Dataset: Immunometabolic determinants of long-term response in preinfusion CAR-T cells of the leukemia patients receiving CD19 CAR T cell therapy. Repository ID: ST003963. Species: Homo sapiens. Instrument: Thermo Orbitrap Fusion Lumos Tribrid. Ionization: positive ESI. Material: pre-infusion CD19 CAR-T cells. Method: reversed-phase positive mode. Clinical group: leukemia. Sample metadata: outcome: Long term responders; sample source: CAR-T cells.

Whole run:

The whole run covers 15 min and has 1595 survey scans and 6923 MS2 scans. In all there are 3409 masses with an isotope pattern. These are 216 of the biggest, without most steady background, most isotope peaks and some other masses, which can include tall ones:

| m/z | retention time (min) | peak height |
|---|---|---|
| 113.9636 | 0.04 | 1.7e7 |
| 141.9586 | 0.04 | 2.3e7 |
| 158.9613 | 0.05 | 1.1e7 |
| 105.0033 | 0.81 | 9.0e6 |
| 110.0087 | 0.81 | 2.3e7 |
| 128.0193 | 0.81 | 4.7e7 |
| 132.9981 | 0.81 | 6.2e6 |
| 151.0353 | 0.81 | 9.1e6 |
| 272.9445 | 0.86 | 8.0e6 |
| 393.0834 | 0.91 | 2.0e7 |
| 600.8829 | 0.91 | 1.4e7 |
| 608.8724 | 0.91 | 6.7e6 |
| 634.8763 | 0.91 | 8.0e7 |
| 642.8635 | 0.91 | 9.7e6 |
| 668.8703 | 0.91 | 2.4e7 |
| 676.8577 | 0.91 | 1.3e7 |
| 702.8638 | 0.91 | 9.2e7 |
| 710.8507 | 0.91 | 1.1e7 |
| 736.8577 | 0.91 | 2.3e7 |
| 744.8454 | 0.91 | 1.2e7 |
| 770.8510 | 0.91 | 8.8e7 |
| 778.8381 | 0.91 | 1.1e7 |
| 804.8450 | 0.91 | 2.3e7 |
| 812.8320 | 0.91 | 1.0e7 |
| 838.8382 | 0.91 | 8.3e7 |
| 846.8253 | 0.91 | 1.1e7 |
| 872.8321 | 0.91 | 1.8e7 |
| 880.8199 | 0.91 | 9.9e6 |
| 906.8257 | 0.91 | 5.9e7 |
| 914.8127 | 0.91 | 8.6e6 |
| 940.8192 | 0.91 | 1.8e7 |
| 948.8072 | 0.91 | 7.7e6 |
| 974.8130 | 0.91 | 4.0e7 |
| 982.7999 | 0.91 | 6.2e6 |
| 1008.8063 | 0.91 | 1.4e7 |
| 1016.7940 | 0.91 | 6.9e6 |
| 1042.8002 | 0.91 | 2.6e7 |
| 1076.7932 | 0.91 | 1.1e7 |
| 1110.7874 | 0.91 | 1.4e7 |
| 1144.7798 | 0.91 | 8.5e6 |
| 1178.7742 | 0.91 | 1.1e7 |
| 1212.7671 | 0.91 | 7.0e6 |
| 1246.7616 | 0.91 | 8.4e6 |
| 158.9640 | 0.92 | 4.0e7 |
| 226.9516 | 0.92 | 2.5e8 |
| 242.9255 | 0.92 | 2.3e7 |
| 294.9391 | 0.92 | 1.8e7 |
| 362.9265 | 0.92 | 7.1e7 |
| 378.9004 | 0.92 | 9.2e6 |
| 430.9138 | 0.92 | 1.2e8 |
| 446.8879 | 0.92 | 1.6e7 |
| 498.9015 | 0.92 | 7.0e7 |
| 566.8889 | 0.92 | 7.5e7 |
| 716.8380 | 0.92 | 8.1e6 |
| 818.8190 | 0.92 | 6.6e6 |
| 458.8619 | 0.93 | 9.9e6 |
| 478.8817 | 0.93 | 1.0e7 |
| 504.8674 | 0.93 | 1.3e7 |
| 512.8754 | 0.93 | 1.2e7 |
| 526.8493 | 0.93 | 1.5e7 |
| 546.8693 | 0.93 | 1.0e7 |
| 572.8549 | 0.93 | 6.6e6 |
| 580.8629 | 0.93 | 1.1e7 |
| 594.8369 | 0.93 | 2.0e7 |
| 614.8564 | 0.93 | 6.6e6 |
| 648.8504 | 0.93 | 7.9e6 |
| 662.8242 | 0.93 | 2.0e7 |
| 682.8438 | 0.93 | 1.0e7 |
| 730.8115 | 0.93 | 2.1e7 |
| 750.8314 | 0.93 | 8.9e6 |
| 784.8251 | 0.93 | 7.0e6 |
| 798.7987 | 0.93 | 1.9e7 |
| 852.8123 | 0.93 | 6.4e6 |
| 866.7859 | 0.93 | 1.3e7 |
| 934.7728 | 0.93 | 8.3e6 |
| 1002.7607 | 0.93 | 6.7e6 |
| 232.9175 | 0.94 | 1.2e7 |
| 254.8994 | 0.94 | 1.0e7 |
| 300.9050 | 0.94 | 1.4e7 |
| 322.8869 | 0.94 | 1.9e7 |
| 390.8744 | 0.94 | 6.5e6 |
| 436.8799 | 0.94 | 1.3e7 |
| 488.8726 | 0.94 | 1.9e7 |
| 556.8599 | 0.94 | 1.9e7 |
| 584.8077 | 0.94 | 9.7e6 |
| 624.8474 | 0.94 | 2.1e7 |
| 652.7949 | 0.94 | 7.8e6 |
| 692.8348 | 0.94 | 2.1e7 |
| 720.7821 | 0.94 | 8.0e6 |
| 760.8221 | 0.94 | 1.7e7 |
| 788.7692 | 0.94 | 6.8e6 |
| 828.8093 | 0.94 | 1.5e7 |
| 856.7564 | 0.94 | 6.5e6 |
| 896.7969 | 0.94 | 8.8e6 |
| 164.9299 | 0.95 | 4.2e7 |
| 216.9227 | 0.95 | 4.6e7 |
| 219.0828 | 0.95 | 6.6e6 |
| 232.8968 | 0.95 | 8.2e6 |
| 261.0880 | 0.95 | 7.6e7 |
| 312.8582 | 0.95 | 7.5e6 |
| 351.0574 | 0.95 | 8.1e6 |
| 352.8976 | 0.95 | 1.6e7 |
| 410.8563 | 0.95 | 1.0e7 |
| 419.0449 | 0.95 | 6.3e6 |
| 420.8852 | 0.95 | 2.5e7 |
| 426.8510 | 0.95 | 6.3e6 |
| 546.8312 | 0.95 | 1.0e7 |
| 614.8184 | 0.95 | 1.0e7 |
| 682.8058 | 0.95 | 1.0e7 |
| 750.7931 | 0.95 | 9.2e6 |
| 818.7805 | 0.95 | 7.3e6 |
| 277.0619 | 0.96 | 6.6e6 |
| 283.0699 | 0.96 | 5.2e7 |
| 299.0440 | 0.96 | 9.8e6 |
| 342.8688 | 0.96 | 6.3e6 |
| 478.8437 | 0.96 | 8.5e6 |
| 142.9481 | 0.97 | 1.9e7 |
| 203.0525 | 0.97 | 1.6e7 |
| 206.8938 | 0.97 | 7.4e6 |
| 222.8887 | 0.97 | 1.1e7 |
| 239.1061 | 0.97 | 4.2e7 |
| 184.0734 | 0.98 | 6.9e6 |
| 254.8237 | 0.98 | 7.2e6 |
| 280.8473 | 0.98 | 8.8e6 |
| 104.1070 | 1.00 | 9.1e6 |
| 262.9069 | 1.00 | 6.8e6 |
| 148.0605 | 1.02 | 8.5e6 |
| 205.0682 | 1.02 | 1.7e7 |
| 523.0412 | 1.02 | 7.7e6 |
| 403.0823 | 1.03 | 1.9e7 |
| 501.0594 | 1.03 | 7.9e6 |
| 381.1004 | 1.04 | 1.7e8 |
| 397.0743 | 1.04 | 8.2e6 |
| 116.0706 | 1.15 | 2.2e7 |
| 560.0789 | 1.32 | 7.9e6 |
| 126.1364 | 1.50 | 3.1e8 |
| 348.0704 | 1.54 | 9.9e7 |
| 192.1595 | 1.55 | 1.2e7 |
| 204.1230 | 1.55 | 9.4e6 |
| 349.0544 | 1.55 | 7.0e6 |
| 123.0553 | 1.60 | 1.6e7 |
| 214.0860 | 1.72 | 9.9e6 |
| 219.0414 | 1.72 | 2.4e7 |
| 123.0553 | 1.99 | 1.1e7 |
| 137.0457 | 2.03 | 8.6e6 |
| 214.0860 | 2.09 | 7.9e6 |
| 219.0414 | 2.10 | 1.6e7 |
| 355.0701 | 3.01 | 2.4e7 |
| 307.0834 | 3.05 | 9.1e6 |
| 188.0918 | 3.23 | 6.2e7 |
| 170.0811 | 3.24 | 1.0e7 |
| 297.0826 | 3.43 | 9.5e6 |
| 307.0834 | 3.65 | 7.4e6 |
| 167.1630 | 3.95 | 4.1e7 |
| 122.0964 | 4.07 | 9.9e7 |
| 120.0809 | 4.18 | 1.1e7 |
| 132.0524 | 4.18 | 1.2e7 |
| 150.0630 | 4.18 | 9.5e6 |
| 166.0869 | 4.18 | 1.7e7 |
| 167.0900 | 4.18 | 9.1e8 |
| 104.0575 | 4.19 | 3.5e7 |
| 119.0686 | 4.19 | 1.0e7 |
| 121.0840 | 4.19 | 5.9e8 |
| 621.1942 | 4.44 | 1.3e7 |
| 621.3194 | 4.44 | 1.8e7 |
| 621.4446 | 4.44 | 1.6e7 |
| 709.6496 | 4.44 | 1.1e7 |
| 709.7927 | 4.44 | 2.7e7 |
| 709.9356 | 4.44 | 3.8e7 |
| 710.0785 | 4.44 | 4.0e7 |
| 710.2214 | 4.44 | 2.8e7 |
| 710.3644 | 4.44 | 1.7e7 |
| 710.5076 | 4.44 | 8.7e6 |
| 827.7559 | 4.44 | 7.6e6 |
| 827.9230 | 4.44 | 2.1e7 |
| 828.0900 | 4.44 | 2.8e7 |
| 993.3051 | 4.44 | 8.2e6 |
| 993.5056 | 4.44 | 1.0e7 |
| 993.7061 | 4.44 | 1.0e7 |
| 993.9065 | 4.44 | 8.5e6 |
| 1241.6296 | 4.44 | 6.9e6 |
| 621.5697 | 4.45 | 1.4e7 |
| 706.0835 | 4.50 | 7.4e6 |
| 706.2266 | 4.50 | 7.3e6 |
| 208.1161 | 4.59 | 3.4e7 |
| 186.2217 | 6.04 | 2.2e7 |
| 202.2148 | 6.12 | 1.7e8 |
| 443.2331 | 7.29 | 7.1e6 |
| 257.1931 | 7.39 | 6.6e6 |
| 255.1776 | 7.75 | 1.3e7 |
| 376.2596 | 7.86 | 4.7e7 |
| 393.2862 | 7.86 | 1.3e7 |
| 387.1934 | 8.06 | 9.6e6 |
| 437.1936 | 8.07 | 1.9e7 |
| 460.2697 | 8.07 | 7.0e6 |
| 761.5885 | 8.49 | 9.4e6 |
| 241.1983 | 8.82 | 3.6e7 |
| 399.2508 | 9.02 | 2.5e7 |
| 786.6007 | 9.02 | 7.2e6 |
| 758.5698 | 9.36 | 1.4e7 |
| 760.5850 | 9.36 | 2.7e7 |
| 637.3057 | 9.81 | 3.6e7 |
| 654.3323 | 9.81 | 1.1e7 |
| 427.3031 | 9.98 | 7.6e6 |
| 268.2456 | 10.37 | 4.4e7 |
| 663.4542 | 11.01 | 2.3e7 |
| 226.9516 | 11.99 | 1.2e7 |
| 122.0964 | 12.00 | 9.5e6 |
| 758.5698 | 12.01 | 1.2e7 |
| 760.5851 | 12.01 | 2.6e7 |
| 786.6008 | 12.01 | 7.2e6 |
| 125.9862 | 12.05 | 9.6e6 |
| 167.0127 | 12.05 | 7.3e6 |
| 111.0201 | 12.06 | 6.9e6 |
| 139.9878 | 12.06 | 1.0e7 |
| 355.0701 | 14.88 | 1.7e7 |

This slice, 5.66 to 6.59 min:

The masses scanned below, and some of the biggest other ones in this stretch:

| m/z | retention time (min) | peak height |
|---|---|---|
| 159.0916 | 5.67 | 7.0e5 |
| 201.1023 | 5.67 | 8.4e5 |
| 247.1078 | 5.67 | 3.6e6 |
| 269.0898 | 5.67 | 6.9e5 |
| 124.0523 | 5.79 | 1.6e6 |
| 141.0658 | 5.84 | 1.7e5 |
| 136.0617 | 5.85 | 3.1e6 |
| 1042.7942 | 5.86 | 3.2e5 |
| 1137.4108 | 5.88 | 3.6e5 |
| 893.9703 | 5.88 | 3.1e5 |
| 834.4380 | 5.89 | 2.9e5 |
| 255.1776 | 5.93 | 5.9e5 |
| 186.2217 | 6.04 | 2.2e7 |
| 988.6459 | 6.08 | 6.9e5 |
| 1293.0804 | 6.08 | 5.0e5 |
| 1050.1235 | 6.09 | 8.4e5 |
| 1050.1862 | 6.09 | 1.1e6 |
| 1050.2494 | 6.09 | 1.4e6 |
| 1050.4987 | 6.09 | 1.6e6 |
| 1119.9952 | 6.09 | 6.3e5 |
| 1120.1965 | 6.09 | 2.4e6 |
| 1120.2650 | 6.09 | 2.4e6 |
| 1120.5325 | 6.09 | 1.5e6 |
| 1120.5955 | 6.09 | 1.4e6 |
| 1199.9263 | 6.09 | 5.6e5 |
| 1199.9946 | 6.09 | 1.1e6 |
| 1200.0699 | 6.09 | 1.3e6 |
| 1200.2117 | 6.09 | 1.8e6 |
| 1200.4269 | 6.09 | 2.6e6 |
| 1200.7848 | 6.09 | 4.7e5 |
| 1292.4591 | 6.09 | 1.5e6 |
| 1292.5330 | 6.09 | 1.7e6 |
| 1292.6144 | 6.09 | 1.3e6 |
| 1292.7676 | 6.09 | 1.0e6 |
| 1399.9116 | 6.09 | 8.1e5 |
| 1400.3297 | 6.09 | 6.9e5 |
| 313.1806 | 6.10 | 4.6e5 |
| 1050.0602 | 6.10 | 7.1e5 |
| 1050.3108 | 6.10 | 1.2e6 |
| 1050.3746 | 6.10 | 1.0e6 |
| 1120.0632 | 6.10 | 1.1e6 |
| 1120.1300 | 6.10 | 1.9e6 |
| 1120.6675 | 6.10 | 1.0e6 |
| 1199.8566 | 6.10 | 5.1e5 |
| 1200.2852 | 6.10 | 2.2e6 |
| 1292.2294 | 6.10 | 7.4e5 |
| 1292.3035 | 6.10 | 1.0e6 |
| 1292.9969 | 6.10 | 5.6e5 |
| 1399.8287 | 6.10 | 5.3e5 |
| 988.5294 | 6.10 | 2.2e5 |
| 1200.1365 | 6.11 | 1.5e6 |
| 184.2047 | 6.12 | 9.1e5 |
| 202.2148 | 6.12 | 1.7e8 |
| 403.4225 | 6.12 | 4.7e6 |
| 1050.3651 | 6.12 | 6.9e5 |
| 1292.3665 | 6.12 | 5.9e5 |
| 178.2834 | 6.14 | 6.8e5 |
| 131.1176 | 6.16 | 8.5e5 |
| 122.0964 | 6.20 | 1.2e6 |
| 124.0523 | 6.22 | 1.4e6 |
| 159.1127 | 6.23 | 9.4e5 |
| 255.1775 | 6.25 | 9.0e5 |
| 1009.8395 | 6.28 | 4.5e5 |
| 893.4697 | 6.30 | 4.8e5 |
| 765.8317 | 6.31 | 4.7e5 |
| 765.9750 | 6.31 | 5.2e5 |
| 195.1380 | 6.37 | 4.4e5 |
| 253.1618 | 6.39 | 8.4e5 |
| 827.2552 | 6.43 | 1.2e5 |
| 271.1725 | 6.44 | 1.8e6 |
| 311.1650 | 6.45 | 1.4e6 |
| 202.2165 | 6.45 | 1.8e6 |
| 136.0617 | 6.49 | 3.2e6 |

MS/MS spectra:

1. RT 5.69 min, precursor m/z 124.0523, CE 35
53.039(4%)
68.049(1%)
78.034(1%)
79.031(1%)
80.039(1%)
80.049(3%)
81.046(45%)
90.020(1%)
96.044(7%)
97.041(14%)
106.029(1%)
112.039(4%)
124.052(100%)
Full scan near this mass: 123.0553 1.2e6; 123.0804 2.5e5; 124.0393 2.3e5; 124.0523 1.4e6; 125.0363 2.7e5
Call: Candidate ion formulas, none certain: C3H11NO2P+, score 0.16. Neutral losses: HCN to 97.041, HNCO to 81.046. Low-mass fragments fit 96.044 C5H6NO+, 80.049 C5H6N+, 53.039 C4H5+.

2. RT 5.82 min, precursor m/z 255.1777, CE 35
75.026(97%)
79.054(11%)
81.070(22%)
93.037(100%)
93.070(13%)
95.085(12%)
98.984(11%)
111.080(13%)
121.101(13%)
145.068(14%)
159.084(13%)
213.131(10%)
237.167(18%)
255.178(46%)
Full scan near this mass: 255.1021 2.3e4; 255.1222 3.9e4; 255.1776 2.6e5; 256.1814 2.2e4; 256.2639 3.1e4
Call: Formula only (level 4): ion C15H27OS+; adduct uncertain.
Fragment ions:
75.026 C3H7S+
79.054 C6H7+
81.070 C6H9+
93.037 C3H9OS+
93.070 C7H9+
95.085 C7H11+
111.080 C7H11O+
121.101 C9H13+
145.068 C7H13OS+
159.084 C8H15OS+
213.131 C12H21OS+
237.167 C15H25S+
255.178 C15H27OS+ precursor

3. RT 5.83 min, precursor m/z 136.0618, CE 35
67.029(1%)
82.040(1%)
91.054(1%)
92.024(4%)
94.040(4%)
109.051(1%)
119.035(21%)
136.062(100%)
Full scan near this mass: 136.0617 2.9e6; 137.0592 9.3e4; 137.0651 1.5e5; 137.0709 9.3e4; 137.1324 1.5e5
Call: [M+H]+ of Adenine (C5H5N5); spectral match. c12nc[nH]c1ncnc2N. Compound class: Imidazopyrimidines.
Fragment ions:
67.029 C3H3N2+
82.040 C3H4N3+
92.024 C4H2N3+
94.040 C4H4N3+
109.051 C4H5N4+
119.035 C5H3N4+
136.062 C5H6N5+ precursor

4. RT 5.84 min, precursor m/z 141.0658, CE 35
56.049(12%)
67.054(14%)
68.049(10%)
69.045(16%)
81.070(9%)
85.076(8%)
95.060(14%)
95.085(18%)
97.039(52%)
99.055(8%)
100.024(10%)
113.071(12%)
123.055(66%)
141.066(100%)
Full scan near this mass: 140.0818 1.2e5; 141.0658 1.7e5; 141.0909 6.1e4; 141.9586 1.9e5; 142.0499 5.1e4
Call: The ion is C6H9N2O2+. Confidence 0.95.
Fragment ions:
56.049 C3H6N+
67.054 C5H7+
68.049 C4H6N+
69.045 C3H5N2+
85.076 C4H9N2+
95.060 C5H7N2+
97.039 C4H5N2O+
99.055 C4H7N2O+
113.071 C5H9N2O+
123.055 C6H7N2O+
141.066 C6H9N2O2+ precursor

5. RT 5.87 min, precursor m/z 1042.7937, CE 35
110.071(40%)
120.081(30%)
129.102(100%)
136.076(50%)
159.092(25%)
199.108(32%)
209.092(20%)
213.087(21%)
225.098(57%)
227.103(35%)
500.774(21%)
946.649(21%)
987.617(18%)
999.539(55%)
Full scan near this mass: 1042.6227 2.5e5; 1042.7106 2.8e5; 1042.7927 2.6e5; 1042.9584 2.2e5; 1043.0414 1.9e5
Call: Low-mass fragments fit 159.092 C10H11N2+, 136.076 C8H10NO+, 129.102 C6H13N2O+, 120.081 C8H10N+, 110.071 C5H8N3+. Commonly read as 159.092 (tryptophan immonium), 136.076 (tyrosine immonium), 120.081 (phenylalanine immonium), though other structures fit. The spectrum may be mixed.

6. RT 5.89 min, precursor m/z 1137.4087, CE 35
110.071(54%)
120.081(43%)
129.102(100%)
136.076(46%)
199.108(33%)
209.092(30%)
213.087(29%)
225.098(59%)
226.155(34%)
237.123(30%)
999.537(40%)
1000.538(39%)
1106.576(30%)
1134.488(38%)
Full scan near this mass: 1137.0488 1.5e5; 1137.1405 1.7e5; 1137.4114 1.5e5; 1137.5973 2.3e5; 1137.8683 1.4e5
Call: Low-mass fragments fit 136.076 C8H10NO+, 129.102 C6H13N2O+, 120.081 C8H10N+, 110.071 C5H8N3+. Commonly read as 136.076 (tyrosine immonium), 120.081 (phenylalanine immonium), 110.071 (histidine immonium), though other structures fit. The spectrum may be mixed.

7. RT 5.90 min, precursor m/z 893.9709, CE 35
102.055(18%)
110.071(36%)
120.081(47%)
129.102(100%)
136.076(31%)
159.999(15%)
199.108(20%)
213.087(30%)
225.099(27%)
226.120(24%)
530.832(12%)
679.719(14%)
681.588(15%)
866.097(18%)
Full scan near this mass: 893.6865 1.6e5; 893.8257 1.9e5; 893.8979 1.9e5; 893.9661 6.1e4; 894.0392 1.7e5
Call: Low-mass fragments fit 136.076 C8H10NO+, 129.102 C6H13N2O+, 120.081 C8H10N+, 110.071 C5H8N3+, 102.055 C4H8NO2+. Commonly read as 136.076 (tyrosine immonium), 120.081 (phenylalanine immonium), 110.071 (histidine immonium), though other structures fit. The spectrum may be mixed.

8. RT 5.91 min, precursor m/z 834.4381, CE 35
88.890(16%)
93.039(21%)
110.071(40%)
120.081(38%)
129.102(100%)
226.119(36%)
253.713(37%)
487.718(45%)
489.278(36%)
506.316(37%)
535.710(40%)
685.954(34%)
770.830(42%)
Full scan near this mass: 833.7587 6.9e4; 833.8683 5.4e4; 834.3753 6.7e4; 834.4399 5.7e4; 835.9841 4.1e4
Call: Low-mass fragments fit 129.102 C6H13N2O+, 120.081 C8H10N+, 110.071 C5H8N3+. Commonly read as 120.081 (phenylalanine immonium), 110.071 (histidine immonium), though other structures fit. The spectrum may be mixed.

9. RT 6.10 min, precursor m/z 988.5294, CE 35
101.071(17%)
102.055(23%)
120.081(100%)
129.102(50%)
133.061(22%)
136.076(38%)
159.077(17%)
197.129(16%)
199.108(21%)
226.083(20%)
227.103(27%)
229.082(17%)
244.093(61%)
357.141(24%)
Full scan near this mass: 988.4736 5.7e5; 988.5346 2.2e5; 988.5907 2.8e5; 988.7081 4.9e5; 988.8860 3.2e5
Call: Low-mass fragments fit 159.077 C6H11N2O3+, 136.076 C8H10NO+, 129.102 C6H13N2O+, 120.081 C8H10N+, 102.055 C4H8NO2+, 101.071 C4H9N2O+. Commonly read as 136.076 (tyrosine immonium), 120.081 (phenylalanine immonium), though other structures fit. The spectrum may be mixed.

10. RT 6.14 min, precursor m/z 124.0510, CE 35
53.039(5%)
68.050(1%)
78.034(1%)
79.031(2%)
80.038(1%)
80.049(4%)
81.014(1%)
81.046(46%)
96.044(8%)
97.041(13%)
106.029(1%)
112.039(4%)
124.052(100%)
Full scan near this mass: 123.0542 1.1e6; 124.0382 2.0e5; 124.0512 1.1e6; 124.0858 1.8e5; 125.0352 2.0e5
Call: Low-mass fragments fit 96.044 C5H6NO+, 80.049 C5H6N+, 53.039 C4H5+.

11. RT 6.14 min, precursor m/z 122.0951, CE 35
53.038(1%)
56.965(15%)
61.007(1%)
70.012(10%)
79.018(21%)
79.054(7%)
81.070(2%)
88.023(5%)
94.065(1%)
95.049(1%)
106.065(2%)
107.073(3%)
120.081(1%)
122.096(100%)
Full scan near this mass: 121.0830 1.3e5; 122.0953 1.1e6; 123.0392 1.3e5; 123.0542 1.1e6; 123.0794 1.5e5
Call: Low-mass fragments fit 106.065 C7H8N+, 81.070 C6H9+, 79.054 C6H7+, 53.038 C4H5+.

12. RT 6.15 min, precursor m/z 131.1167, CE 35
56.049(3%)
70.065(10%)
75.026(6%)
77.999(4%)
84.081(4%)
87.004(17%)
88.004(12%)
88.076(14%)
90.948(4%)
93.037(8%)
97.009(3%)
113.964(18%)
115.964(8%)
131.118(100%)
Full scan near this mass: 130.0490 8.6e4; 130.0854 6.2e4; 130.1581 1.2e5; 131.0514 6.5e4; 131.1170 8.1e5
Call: Ion C6H15N2O+, likely [M+H]+ of C6H14N2O; structure open.

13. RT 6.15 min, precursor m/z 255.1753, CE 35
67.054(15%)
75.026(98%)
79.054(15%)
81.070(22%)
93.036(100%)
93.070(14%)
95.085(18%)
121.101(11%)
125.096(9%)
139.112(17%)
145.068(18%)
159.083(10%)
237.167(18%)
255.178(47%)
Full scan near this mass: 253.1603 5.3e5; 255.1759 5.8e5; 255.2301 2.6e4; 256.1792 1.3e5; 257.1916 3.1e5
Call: Low-mass fragments fit 125.096 C8H13O+, 121.101 C9H13+, 95.085 C7H11+, 93.070 C7H9+, 81.070 C6H9+, 79.054 C6H7+, 67.054 C5H7+.

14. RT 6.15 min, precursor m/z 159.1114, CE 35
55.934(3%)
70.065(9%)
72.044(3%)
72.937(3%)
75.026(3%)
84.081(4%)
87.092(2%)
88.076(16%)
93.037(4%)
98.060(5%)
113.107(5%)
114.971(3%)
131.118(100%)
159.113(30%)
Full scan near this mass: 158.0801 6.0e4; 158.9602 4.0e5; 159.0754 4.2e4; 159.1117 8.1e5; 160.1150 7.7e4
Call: Ion C7H15N2O2+, likely [M+H]+ of C7H14N2O2; structure open. Confidence 0.89.
Fragment ions:
70.065 C4H8N+
84.081 C5H10N+
88.076 C4H10NO+
98.060 C5H8NO+
113.107 C6H13N2+
131.118 C6H15N2O+
159.113 C7H15N2O2+ precursor

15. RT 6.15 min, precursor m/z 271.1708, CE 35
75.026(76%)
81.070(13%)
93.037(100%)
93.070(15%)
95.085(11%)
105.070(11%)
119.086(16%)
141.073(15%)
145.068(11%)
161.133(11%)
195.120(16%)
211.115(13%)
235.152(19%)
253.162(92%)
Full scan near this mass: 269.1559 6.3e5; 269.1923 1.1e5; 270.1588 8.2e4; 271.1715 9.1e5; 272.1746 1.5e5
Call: Low-mass fragments fit 161.133 C12H17+, 119.086 C9H11+, 105.070 C8H9+, 95.085 C7H11+, 93.070 C7H9+, 81.070 C6H9+.

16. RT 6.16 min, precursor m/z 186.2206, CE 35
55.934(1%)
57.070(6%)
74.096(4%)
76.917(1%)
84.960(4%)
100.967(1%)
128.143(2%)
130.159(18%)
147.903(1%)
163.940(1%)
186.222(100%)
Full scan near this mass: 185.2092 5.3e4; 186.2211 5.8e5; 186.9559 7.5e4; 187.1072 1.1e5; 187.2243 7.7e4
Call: Neutral losses: C4H8 to 130.159. Low-mass fragments fit 130.159 C8H20N+, 128.143 C8H18N+, 74.096 C4H12N+, 57.070 C4H9+.

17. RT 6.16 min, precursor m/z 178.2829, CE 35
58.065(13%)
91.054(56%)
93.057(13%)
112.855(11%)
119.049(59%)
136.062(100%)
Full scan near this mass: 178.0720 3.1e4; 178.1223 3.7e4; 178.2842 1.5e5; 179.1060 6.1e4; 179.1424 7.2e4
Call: No confident match or formula.

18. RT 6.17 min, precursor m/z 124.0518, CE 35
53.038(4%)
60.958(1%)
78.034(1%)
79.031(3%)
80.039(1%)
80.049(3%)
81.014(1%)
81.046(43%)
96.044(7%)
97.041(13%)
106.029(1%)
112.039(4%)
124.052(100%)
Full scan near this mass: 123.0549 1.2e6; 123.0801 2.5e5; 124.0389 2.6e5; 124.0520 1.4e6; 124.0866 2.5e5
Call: Neutral losses: HCN to 97.041, HNCO to 81.046. Low-mass fragments fit 96.044 C5H6NO+, 80.049 C5H6N+, 53.038 C4H5+.

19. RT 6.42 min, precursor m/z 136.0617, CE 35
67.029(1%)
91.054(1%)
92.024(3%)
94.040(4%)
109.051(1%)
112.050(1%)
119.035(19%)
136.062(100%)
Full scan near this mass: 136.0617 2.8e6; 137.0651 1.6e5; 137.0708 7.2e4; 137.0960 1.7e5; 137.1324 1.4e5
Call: C5H5N5, seen as [M+H]+. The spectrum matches Adenine, n1cnc(N)c2nc[nH]c12 (MSI level 2). (Organoheterocyclic compounds / Imidazopyrimidines).
Fragment ions:
67.029 C3H3N2+
92.024 C4H2N3+
94.040 C4H4N3+
109.051 C4H5N4+
119.035 C5H3N4+
136.062 C5H6N5+ precursor

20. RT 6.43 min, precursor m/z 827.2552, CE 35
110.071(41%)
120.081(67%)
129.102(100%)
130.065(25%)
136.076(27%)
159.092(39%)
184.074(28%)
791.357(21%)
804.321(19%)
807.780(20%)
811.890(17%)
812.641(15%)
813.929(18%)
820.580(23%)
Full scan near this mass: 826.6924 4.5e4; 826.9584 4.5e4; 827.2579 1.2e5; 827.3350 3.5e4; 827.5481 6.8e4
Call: Low-mass fragments fit 159.092 C10H11N2+, 136.076 C8H10NO+, 130.065 C9H8N+, 129.102 C6H13N2O+, 120.081 C8H10N+, 110.071 C5H8N3+. Commonly read as 159.092 (tryptophan immonium), 136.076 (tyrosine immonium), 130.065 (indole methylene), though other structures fit. The spectrum may be mixed.

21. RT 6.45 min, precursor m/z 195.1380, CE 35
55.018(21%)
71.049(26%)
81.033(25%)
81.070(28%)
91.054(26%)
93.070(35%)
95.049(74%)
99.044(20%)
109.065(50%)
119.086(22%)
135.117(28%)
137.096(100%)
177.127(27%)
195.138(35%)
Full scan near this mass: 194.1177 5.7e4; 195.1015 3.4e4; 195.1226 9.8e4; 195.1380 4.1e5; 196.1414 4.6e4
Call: The ion is C12H19O2+. Confidence 1.00.
Fragment ions:
55.018 C3H3O+
71.049 C4H7O+
81.033 C5H5O+
81.070 C6H9+
91.054 C7H7+
93.070 C7H9+
95.049 C6H7O+
99.044 C5H7O2+
109.065 C7H9O+
119.086 C9H11+
135.117 C10H15+
137.096 C9H13O+
177.127 C12H17O+
195.138 C12H19O2+ precursor

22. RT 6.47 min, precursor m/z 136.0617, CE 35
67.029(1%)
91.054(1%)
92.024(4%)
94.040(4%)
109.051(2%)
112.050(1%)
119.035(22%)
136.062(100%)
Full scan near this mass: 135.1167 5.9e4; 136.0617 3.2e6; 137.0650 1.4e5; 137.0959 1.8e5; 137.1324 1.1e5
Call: Level 2: Adenine | C5H5N5 | [M+H]+ | Nc1ncnc2[nH]cnc12. Class: Organoheterocyclic compounds / Imidazopyrimidines.
Fragment ions:
67.029 C3H3N2+
92.024 C4H2N3+
94.040 C4H4N3+
109.051 C4H5N4+
119.035 C5H3N4+
136.062 C5H6N5+ precursor

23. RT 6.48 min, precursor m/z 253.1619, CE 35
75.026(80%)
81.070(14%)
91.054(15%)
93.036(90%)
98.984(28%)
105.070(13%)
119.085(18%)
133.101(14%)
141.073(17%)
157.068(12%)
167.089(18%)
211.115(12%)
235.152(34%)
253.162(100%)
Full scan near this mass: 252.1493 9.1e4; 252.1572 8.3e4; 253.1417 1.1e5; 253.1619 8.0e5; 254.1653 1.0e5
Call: Formula only (level 4): ion C15H25OS+; adduct uncertain.
Fragment ions:
75.026 C3H7S+
81.070 C6H9+
91.054 C7H7+
93.036 C3H9OS+
105.070 C8H9+
119.085 C9H11+
133.101 C10H13+
141.073 C8H13S+
157.068 C8H13OS+
167.089 C10H15S+
211.115 C12H19OS+
235.152 C15H23S+
253.162 C15H25OS+ precursor

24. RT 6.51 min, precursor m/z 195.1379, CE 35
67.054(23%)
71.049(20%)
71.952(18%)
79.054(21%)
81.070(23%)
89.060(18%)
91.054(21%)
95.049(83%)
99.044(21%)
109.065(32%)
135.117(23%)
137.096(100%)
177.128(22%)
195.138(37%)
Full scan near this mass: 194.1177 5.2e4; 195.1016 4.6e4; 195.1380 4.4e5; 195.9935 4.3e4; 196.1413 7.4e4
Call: The ion is C12H19O2+. Confidence 1.00.
Fragment ions:
67.054 C5H7+
71.049 C4H7O+
79.054 C6H7+
81.070 C6H9+
91.054 C7H7+
95.049 C6H7O+
99.044 C5H7O2+
109.065 C7H9O+
135.117 C10H15+
137.096 C9H13O+
177.128 C12H17O+
195.138 C12H19O2+ precursor

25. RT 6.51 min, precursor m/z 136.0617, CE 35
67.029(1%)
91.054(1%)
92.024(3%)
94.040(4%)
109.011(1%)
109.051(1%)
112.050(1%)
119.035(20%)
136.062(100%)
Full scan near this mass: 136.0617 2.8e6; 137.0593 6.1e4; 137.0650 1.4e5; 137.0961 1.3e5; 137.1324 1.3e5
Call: Neutral formula C5H5N5 ([M+H]+); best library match Adenine, SMILES Nc1ncnc2[nH]cnc12. Belongs to Imidazopyrimidines.
Fragment ions:
67.029 C3H3N2+
92.024 C4H2N3+
94.040 C4H4N3+
109.051 C4H5N4+
119.035 C5H3N4+
136.062 C5H6N5+ precursor

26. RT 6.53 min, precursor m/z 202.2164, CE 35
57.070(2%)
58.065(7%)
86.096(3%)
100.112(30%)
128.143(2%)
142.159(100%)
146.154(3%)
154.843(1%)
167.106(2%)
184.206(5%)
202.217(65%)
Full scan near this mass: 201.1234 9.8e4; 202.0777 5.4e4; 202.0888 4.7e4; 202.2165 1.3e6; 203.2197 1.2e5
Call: Ion C12H28NO+, likely [M+H]+ of C12H27NO; structure open. Confidence 0.96.
Fragment ions:
58.065 C3H8N+
100.112 C6H14N+
142.159 C9H20N+
184.206 C12H26N+
202.217 C12H28NO+ precursor
Candidates for C12H27NO [M+H]+, with the chance of each:
16% 4-(dibutylamino)butan-2-ol, CCCCN(CCCC)CCC(C)O (in silico)
84% none of these

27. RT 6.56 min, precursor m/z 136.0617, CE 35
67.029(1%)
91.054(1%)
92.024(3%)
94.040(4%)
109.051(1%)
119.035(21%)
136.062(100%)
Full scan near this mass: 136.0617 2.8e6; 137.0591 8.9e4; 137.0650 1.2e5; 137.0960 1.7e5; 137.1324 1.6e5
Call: [M+H]+ of Adenine (C5H5N5); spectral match. Nc1ncnc2[nH]cnc12. Class: Imidazopyrimidines.
Fragment ions:
67.029 C3H3N2+
92.024 C4H2N3+
94.040 C4H4N3+
109.051 C4H5N4+
119.035 C5H3N4+
136.062 C5H6N5+ precursor

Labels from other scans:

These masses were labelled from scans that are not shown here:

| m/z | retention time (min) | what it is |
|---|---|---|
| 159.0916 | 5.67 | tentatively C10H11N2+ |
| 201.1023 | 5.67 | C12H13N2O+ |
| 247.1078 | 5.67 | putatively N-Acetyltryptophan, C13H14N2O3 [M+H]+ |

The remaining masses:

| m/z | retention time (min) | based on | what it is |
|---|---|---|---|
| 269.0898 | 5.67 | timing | probably [M+Na]+ of the molecule that gives 247.1078 (putatively N-Acetyltryptophan) |
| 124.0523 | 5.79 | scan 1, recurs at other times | unknown (perhaps background, or a peak's tail) |
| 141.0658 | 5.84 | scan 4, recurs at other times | C6H9N2O2+ (perhaps background, or a peak's tail) |
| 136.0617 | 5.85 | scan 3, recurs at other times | putatively Adenine, C5H5N5 [M+H]+ (perhaps background, or a peak's tail) |
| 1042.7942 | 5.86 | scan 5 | unknown |
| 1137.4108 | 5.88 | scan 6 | unknown |
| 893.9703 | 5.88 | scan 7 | unknown |
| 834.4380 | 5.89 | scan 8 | unknown |
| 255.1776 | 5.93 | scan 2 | C15H27OS+ |
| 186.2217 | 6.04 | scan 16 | unknown |
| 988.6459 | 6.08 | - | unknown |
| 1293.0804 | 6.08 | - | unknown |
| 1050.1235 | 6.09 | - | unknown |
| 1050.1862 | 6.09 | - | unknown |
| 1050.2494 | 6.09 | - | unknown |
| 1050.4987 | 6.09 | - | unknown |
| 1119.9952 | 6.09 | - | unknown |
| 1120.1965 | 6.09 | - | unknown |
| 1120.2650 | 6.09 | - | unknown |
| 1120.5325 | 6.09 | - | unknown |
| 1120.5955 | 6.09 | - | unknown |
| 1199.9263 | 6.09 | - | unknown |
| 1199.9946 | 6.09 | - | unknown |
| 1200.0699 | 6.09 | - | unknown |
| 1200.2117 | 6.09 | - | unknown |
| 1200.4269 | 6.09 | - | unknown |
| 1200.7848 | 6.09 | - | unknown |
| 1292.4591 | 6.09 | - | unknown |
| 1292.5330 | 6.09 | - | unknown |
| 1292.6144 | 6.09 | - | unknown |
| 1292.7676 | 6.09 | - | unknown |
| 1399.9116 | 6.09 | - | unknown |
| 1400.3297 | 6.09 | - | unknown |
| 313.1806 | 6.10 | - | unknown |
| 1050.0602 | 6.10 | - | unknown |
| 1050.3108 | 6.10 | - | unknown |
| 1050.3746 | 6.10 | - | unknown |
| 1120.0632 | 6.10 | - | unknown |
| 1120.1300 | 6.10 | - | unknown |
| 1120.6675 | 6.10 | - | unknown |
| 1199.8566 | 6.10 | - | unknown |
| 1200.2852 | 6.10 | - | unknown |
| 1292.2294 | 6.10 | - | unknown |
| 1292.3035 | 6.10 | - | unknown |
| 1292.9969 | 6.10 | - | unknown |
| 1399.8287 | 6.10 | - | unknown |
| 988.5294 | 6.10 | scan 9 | unknown |
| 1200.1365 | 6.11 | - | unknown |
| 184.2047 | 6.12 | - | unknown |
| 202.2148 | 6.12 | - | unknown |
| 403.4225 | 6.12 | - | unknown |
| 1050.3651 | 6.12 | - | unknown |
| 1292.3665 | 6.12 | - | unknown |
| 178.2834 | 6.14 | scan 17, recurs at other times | unknown (perhaps background, or a peak's tail) |
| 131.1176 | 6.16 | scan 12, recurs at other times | probably C6H14N2O [M+H]+ (perhaps background, or a peak's tail) |
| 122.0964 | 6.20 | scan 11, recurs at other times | unknown (perhaps background, or a peak's tail) |
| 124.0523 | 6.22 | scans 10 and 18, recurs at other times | unknown (perhaps background, or a peak's tail) |
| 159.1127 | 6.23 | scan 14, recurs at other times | probably C7H14N2O2 [M+H]+ (perhaps background, or a peak's tail) |
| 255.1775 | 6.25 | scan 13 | unknown |
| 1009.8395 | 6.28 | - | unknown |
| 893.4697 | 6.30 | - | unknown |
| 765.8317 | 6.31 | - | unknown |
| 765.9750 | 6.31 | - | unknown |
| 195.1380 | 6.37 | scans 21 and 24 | C12H19O2+ |
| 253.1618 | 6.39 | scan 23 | C15H25OS+ |
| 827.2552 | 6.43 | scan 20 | unknown |
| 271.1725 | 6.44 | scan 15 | unknown |
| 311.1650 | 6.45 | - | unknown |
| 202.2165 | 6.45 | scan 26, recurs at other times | probably C12H27NO [M+H]+ (perhaps background, or a peak's tail) |
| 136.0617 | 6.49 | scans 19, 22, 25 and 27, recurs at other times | putatively Adenine, C5H5N5 [M+H]+ (perhaps background, or a peak's tail) |

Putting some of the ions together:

- At 5.67 min, 2 masses probably come from one molecule, putatively N-Acetyltryptophan (C13H14N2O3): 247.1078 [M+H]+ and 269.0898 [M+Na]+.